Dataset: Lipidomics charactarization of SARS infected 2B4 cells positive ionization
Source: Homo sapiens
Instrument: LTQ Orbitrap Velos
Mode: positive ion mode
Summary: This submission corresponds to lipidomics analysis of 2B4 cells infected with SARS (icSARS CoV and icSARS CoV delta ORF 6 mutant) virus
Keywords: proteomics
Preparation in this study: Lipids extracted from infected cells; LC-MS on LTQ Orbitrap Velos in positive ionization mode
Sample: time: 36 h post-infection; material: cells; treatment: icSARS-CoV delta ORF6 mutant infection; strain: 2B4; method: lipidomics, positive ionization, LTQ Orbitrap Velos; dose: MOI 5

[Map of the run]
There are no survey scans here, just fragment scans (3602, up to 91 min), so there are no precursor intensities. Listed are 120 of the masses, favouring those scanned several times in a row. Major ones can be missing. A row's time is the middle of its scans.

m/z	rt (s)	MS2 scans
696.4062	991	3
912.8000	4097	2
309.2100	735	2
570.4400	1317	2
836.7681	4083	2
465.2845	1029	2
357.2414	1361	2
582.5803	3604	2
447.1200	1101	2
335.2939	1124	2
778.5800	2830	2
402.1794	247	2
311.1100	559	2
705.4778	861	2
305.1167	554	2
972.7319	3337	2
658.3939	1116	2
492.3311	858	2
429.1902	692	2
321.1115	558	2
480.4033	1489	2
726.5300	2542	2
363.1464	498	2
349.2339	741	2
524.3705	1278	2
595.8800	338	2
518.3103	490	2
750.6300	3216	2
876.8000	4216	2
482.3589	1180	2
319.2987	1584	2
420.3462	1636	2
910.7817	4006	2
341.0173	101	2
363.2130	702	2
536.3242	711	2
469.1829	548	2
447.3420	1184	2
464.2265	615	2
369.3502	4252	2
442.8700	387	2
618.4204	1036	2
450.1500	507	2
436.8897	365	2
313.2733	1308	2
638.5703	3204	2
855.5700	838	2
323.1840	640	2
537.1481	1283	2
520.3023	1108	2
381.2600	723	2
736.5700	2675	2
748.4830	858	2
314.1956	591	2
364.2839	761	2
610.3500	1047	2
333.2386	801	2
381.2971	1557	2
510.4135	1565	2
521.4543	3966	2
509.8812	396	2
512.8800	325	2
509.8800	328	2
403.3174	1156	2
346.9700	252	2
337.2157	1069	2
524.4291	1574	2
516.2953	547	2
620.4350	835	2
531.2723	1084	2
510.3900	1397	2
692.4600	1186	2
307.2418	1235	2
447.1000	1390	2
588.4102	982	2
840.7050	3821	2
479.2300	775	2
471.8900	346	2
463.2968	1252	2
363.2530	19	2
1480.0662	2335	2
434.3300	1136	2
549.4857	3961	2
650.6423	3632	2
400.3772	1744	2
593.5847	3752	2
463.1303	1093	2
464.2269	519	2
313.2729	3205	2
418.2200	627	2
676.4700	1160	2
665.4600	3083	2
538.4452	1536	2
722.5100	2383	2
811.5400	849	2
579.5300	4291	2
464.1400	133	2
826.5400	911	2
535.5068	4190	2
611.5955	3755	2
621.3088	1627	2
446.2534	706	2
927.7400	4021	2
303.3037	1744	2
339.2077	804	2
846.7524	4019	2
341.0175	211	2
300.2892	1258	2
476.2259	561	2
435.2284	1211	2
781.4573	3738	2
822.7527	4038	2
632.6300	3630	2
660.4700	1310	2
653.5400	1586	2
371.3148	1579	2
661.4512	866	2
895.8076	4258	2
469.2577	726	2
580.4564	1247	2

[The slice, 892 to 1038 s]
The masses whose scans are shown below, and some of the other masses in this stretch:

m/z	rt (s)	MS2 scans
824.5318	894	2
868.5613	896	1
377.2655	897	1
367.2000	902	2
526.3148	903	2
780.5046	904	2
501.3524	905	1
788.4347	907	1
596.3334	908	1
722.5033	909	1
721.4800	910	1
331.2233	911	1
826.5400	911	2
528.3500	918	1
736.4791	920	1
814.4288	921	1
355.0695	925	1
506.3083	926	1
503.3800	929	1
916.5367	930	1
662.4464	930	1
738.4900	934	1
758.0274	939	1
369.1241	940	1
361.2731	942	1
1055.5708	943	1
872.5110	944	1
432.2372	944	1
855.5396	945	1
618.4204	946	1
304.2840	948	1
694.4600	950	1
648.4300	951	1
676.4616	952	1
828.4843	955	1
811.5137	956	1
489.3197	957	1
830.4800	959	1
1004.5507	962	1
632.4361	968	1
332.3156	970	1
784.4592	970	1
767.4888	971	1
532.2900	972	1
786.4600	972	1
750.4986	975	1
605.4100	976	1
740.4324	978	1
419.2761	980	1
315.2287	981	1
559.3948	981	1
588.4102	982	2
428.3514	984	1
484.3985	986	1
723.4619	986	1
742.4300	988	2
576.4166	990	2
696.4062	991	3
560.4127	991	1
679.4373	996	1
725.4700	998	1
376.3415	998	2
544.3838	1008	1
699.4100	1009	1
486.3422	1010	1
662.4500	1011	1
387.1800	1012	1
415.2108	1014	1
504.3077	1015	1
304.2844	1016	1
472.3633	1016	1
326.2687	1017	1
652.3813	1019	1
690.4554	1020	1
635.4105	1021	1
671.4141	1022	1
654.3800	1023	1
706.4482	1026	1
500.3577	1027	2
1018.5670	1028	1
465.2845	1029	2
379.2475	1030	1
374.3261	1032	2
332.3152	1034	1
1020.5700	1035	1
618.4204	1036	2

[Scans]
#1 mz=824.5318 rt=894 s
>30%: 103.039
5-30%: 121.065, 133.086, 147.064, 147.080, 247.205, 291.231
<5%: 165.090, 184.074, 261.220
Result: [M+NH4]+ of C41H74O15; best candidate, uncertain: CCCCCCCCCc1ccc(OCCOCCOCCOCCOCCOCCOCCOCCOCCOCCOCCOCCOCC(=O)O)cc1. Estimated probability 0.66.
Possible structures for C41H74O15 [M+NH4]+ (probability):
- CCCCCCCCCc1ccc(OCCOCCOCCOCCOCCOCCOCCOCCOCCOCCOCCOCCOCC(=O)O)cc1 (0.66)
- CCC(C)CCC(CC)c1ccc(OCCOCCOCCOCCOCCOCCOCCOCCOCCOCCOCCOCCOCC(=O)O)cc1 (0.07)
- not listed (0.27)
Fragment ions:
- 291.231 C19H31O2+
- 247.205 C17H27O+
- 165.090 C10H13O2+
- 147.080 C10H11O+
- 147.064 C6H11O4+
- 133.086 C6H13O3+
- 121.065 C8H9O+
- 103.039 C4H7O3+

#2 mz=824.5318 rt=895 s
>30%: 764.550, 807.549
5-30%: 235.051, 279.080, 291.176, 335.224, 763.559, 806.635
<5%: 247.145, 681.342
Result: The ion is C41H78NO15+. This scan alone may not settle the call. Some main peaks are unassigned, so the spectrum may be mixed.

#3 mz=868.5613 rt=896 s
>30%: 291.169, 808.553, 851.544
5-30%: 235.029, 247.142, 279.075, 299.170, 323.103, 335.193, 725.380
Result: The ion is C43H82NO16+. This scan alone may not settle the call.

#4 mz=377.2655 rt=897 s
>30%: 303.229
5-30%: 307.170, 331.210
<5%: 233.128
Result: Best ion formula, uncertain: C21H38NaO4+. This scan alone may not settle the call. Estimated probability 0.75.
Fragment ions:
- 303.229 C18H32NaO2+ loss of C3H6O2

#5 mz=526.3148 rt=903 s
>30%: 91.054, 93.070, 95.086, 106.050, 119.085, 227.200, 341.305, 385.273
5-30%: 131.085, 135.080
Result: Likely the lipid LPS 18:0 (C24H48NO9P, [M+H]+). Estimated probability 0.81.
Fragment ions:
- 341.305 C21H41O3+
- 227.200 C14H27O2+
- 135.080 C9H11O+
- 131.085 C10H11+
- 119.085 C9H11+
- 106.050 C3H8NO3+
- 95.086 C7H11+
- 93.070 C7H9+
- 91.054 C7H7+

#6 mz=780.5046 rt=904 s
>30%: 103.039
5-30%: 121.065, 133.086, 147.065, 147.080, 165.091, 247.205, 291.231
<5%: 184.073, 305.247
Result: Small ions: 121.065 C8H9O+, 103.039 C4H7O3+.

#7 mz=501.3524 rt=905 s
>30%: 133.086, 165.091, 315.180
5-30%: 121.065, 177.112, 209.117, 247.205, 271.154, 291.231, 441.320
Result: Small ions: 121.065 C8H9O+. Formula candidates: C26H49N2O7+, score 0.42.

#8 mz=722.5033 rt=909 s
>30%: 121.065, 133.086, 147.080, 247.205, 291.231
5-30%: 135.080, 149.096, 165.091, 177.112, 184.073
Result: Tentatively CCCCCCCCCc1ccc(OCCOCCOCCOCCOCCOCCOCCOCCOCCOCCOCCO)cc1 or a related isomer (C37H68O12, [M+NH4]+). Estimated probability 0.53. Class: Phenol ethers.
Possible structures for C37H68O12 [M+NH4]+ (probability):
- CCCCCCCCCc1ccc(OCCOCCOCCOCCOCCOCCOCCOCCOCCOCCOCCO)cc1 (0.39)
- CCCCCCC(C)(C)c1ccc(OCCOCCOCCOCCOCCOCCOCCOCCOCCOCCOCCO)cc1 (0.05)
- CCC(C)CCC(CC)c1ccc(OCCOCCOCCOCCOCCOCCOCCOCCOCCOCCOCCO)cc1 (0.05)
- CCCCCC(C)(CC)c1ccc(OCCOCCOCCOCCOCCOCCOCCOCCOCCOCCOCCO)cc1 (0.04)
- not listed (0.47)
Fragment ions:
- 291.231 C19H31O2+
- 247.205 C17H27O+
- 177.112 C8H17O4+
- 165.091 C10H13O2+
- 149.096 C10H13O+
- 147.080 C10H11O+
- 135.080 C9H11O+
- 133.086 C6H13O3+
- 121.065 C8H9O+

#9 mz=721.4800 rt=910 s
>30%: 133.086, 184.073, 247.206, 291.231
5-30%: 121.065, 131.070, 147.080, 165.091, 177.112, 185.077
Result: Small ions: 133.086 C6H13O3+, 121.065 C8H9O+.

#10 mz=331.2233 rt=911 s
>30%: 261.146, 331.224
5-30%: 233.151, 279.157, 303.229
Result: Losses from the precursor: CO to 303.229. Formula candidates: C19H32NaO3+, score 0.43.

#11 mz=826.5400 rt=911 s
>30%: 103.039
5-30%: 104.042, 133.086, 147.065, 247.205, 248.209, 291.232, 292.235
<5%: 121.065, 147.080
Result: Best ion formula, uncertain: C41H78NO15+. What was isolated is the M+2 isotope of that ion. Estimated probability 0.63.

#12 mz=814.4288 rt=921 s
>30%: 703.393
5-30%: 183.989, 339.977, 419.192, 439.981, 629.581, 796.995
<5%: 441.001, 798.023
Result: The ion is C51H60NO8+. This scan alone may not settle the call.

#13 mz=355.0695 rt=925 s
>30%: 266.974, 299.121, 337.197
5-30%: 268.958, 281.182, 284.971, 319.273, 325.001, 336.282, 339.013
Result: Likely siloxane background ion. This scan alone may not settle the call. Estimated probability 0.93.

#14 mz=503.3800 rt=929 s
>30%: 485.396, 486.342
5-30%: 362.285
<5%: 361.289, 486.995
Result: Best ion formula, uncertain: C30H51N2O4+. This scan alone may not settle the call.

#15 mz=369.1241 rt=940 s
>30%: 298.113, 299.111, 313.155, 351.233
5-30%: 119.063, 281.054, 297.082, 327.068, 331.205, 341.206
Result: Best ion formula, uncertain: C21H22O4P+. This scan alone may not settle the call.

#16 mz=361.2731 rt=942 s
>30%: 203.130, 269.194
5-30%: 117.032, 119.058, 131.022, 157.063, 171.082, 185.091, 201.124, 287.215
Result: Best ion formula, uncertain: C23H37O3+. Some main peaks are unassigned, so the spectrum may be mixed.

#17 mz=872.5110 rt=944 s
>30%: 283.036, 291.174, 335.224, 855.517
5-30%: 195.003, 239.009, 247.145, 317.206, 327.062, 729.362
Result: Best ion formula, uncertain: C48H74NO13+. This scan alone may not settle the call.

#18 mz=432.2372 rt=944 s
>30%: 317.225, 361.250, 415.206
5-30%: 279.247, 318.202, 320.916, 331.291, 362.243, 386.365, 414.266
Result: Best ion formula, uncertain: C24H34NO6+. This scan alone may not settle the call. Some main peaks are unassigned, so the spectrum may be mixed.

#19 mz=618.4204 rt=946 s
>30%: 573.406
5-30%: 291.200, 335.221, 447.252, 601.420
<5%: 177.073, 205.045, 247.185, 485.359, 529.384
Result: Best ion formula, uncertain: C32H60NO10+. This scan alone may not settle the call. Some main peaks are unassigned, so the spectrum may be mixed.

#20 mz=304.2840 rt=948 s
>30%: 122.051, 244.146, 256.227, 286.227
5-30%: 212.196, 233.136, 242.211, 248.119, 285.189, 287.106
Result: Best ion formula, uncertain: C17H38NO3+. Some main peaks are unassigned, so the spectrum may be mixed.

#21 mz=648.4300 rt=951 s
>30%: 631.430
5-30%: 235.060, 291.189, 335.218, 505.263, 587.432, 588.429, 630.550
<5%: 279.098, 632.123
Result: The ion is C33H62NO11+. This scan alone may not settle the call. Estimated probability 0.98.
Fragment ions:
- 631.430 C33H61NO10+•
- 505.263 C24H41O11+
- 235.060 C12H11O5+

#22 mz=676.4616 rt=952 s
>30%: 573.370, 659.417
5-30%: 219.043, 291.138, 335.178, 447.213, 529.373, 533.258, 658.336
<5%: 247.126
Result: The ion is C35H66NO11+. This scan alone may not settle the call.

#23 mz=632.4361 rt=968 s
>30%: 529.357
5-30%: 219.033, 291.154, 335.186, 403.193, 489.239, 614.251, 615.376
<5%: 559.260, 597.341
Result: Best ion formula, uncertain: C33H62NO10+. This scan alone may not settle the call.

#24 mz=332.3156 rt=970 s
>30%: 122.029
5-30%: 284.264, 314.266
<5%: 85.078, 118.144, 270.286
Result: The ion is C19H42NO3+. This scan alone may not settle the call. Some main peaks are unassigned, so the spectrum may be mixed.

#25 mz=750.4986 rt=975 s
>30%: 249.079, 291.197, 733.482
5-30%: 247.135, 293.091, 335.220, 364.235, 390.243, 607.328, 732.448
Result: The ion is C38H72NO13+. This scan alone may not settle the call.

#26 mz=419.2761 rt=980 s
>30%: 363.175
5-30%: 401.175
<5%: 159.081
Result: The ion is C23H40NaO5+. Another ion of the same compound would help confirm this. Some main peaks are unassigned, so the spectrum may be mixed.

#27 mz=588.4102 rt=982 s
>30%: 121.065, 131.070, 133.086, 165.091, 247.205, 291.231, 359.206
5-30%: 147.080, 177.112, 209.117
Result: Likely formula C31H54O9 ([M+NH4]+, ion C31H58NO9+). Estimated probability 0.78.
Possible structures for C31H54O9 [M+NH4]+ (probability):
- CCCCCCCCCc1ccc(OCCOCCOCCOCCOCCOCCOCCC(=O)OC)cc1 (0.48)
- CCCCCCCCCc1ccc(OCCOCCOCCOCCOCCOCCOCCCC(=O)O)cc1 (0.15)
- not listed (0.37)
Fragment ions:
- 359.206 C18H31O7+
- 291.231 C19H31O2+
- 247.205 C17H27O+
- 209.117 C12H17O3+
- 165.091 C10H13O2+
- 147.080 C10H11O+
- 131.070 C6H11O3+
- 121.065 C8H9O+

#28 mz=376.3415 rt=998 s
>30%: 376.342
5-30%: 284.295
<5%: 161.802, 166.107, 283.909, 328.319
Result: Best ion formula, uncertain: C21H46NO4+. Estimated probability 0.71.
Possible structures (probability):
- 1-stearoylglycerol, CCCCCCCCCCCCCCCCCC(=O)C(O)C(O)CO as [M+NH4]+ (0.26)
- 5-(hexadecylamino)pentane-1,2,3,4-tetrol, CCCCCCCCCCCCCCCCNCC(O)C(O)C(O)CO as [M+H]+ (0.04)
- not listed (0.70)
Fragment ions:
- 376.342 C21H46NO4+ (precursor)
- 284.295 C18H38NO+ loss of C3H8O3
- 166.107 C6H16NO4+

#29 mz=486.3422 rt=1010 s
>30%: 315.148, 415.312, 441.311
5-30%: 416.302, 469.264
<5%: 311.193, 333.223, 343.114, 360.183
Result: Best ion formula, uncertain: C26H48NO7+. This scan alone may not settle the call.

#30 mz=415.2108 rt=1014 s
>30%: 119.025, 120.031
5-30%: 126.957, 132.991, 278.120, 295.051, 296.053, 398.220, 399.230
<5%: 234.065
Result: Best ion formula, uncertain: C24H31O6+. This scan alone may not settle the call. Some main peaks are unassigned, so the spectrum may be mixed.

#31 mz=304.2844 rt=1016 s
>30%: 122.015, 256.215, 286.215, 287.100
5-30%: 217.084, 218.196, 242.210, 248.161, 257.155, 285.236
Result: The ion is C17H38NO3+. This scan alone may not settle the call. Some main peaks are unassigned, so the spectrum may be mixed.

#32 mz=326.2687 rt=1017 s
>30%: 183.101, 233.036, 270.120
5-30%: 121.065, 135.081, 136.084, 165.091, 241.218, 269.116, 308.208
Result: Best ion formula, uncertain: C19H36NO3+.

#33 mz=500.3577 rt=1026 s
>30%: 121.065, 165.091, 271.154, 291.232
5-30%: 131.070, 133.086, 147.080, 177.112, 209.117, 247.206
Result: Tentatively CCCCCCCCCc1ccc(OCCOCCOCCOCCOCCC(=O)OC)cc1 or a related isomer (C27H46O7, [M+NH4]+). Estimated probability 0.52.
Possible structures for C27H46O7 [M+NH4]+ (probability):
- CCCCCCCCCc1ccc(OCCOCCOCCOCCOCCC(=O)OC)cc1 (0.41)
- CCCCCCCCCc1ccc(OCCOCCOCCOCCOCCCC(=O)O)cc1 (0.04)
- not listed (0.55)
Fragment ions:
- 291.232 C19H31O2+
- 271.154 C14H23O5+
- 247.206 C17H27O+
- 209.117 C12H17O3+
- 165.091 C10H13O2+
- 147.080 C10H11O+
- 131.070 C6H11O3+
- 121.065 C8H9O+

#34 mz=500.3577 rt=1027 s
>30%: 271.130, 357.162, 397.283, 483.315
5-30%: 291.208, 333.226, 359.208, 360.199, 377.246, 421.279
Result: The ion is C27H50NO7+. This scan alone may not settle the call.

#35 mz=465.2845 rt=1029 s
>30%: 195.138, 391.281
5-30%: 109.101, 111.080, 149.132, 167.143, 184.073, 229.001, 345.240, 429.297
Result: Small ions: 167.143 C11H19O+, 149.132 C11H17+, 111.080 C7H11O+, 109.101 C8H13+.

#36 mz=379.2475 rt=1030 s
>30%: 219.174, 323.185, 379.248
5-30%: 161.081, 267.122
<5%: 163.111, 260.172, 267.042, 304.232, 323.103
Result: Best ion formula, uncertain: C22H35O5+. Estimated probability 0.81.
Fragment ions:
- 379.248 C22H35O5+ (precursor)
- 323.185 C18H27O5+ loss of C4H8
- 267.122 C14H19O5+
- 219.174 C15H23O+
- 163.111 C11H15O+
- 161.081 C7H13O4+

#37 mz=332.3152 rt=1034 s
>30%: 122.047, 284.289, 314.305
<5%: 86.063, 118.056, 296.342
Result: The ion is C19H42NO3+. This scan alone may not settle the call. Some main peaks are unassigned, so the spectrum may be mixed.

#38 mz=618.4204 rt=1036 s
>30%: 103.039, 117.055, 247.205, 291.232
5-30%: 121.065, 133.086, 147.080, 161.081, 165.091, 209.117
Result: Tentatively CCCCCCCCCc1ccc(OCCOCCOCCOCCOCCOCCOCCOCC(=O)OC)cc1 or a related isomer (C32H56O10, [M+NH4]+). Estimated probability 0.52.
Possible structures for C32H56O10 [M+NH4]+ (probability):
- CCCCCCCCCc1ccc(OCCOCCOCCOCCOCCOCCOCCOCC(=O)OC)cc1 (0.35)
- CCCCCCCCCc1ccc(OCCOCCOCCOCCOCCOCCOCCOCCC(=O)O)cc1 (0.23)
- not listed (0.42)
Fragment ions:
- 291.232 C19H31O2+
- 247.205 C17H27O+
- 209.117 C12H17O3+
- 165.091 C10H13O2+
- 161.081 C7H13O4+
- 147.080 C10H11O+
- 133.086 C6H13O3+
- 121.065 C8H9O+
- 117.055 C5H9O3+
- 103.039 C4H7O3+

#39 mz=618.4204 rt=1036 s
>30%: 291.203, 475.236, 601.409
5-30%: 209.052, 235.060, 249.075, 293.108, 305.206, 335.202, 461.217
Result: Best ion formula, uncertain: C32H60NO10+. This scan alone may not settle the call. Some main peaks are unassigned, so the spectrum may be mixed.

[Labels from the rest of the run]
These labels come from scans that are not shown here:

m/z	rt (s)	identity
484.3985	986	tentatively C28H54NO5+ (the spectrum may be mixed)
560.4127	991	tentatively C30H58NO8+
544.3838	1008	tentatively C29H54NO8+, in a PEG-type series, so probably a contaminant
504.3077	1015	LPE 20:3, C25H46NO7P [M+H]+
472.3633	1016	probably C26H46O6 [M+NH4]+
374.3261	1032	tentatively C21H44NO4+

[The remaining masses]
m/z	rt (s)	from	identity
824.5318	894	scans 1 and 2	tentatively CCCCCCCCCc1ccc(OCCOCCOCCOCCOCCOCCOCCOCCOCCOCCOCCOCCOCC(=O)O)cc1, C41H74O15 [M+NH4]+, usually a lab contaminant
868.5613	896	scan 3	probably C43H82NO16+
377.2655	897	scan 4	tentatively C21H38NaO4+
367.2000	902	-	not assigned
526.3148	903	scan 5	likely LPS 18:0, C24H48NO9P [M+H]+
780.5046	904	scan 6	not assigned
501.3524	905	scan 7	not assigned
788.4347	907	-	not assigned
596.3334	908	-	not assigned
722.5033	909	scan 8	tentatively CCCCCCCCCc1ccc(OCCOCCOCCOCCOCCOCCOCCOCCOCCOCCOCCO)cc1 or an isomer, C37H68O12 [M+NH4]+, usually a lab contaminant
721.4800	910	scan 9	not assigned
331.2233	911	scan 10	not assigned
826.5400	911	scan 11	perhaps an isotope peak of C41H78NO15+
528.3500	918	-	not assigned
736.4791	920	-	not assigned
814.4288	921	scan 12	probably C51H60NO8+
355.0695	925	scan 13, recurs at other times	probably a siloxane background ion (perhaps background, or a peak's tail)
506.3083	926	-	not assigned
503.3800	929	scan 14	tentatively C30H51N2O4+
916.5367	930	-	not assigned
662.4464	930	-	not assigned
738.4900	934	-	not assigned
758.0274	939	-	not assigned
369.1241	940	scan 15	tentatively C21H22O4P+
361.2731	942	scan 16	tentatively C23H37O3+ (the spectrum may be mixed)
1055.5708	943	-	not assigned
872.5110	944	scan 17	tentatively C48H74NO13+
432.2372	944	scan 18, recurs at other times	tentatively C24H34NO6+ (the spectrum may be mixed) (perhaps background, or a peak's tail)
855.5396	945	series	likely a PEG-type polymer or detergent, one of a series with steps of C2H4O
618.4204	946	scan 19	tentatively C32H60NO10+ (the spectrum may be mixed)
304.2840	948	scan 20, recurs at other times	tentatively C17H38NO3+ (the spectrum may be mixed) (perhaps background, or a peak's tail)
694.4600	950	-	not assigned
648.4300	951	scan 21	probably C33H62NO11+
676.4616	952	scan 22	probably C35H66NO11+, in a PEG-type series, so probably a contaminant
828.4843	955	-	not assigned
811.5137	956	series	likely a PEG-type polymer or detergent, one of a series with steps of C2H4O
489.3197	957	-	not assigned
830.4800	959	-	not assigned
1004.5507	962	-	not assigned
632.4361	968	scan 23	tentatively C33H62NO10+, in a PEG-type series, so probably a contaminant
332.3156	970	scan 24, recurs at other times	probably C19H42NO3+ (the spectrum may be mixed) (perhaps background, or a peak's tail)
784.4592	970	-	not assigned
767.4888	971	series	likely a PEG-type polymer or detergent, one of a series with steps of C2H4O
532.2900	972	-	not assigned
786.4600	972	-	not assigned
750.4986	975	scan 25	probably C38H72NO13+
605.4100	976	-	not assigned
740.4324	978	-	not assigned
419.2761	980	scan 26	probably C23H40NaO5+ (the spectrum may be mixed)
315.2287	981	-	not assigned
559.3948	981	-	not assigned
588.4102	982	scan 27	probably C31H54O9 [M+NH4]+, in a PEG-type series, so probably a contaminant
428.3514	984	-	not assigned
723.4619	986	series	likely a PEG-type polymer or detergent, one of a series with steps of C2H4O
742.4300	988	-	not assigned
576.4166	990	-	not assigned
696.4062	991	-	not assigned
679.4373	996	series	likely a PEG-type polymer or detergent, one of a series with steps of C2H4O
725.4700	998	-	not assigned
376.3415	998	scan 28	tentatively C21H46NO4+
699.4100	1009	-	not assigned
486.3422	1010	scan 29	tentatively C26H48NO7+
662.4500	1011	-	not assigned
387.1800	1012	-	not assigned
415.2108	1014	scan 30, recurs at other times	tentatively C24H31O6+ (the spectrum may be mixed) (perhaps background, or a peak's tail)
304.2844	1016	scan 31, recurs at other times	probably C17H38NO3+ (the spectrum may be mixed) (perhaps background, or a peak's tail)
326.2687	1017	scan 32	tentatively C19H36NO3+
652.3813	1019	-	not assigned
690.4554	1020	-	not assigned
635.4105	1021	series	likely a PEG-type polymer or detergent, one of a series with steps of C2H4O
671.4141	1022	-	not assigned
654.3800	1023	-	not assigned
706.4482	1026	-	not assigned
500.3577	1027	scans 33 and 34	tentatively CCCCCCCCCc1ccc(OCCOCCOCCOCCOCCC(=O)OC)cc1 or an isomer, C27H46O7 [M+NH4]+, usually a lab contaminant
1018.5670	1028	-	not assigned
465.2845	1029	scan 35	not assigned
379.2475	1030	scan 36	tentatively C22H35O5+
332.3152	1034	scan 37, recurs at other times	probably C19H42NO3+ (the spectrum may be mixed) (perhaps background, or a peak's tail)
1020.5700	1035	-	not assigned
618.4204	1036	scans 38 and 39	tentatively CCCCCCCCCc1ccc(OCCOCCOCCOCCOCCOCCOCCOCC(=O)OC)cc1 or an isomer, C32H56O10 [M+NH4]+, usually a lab contaminant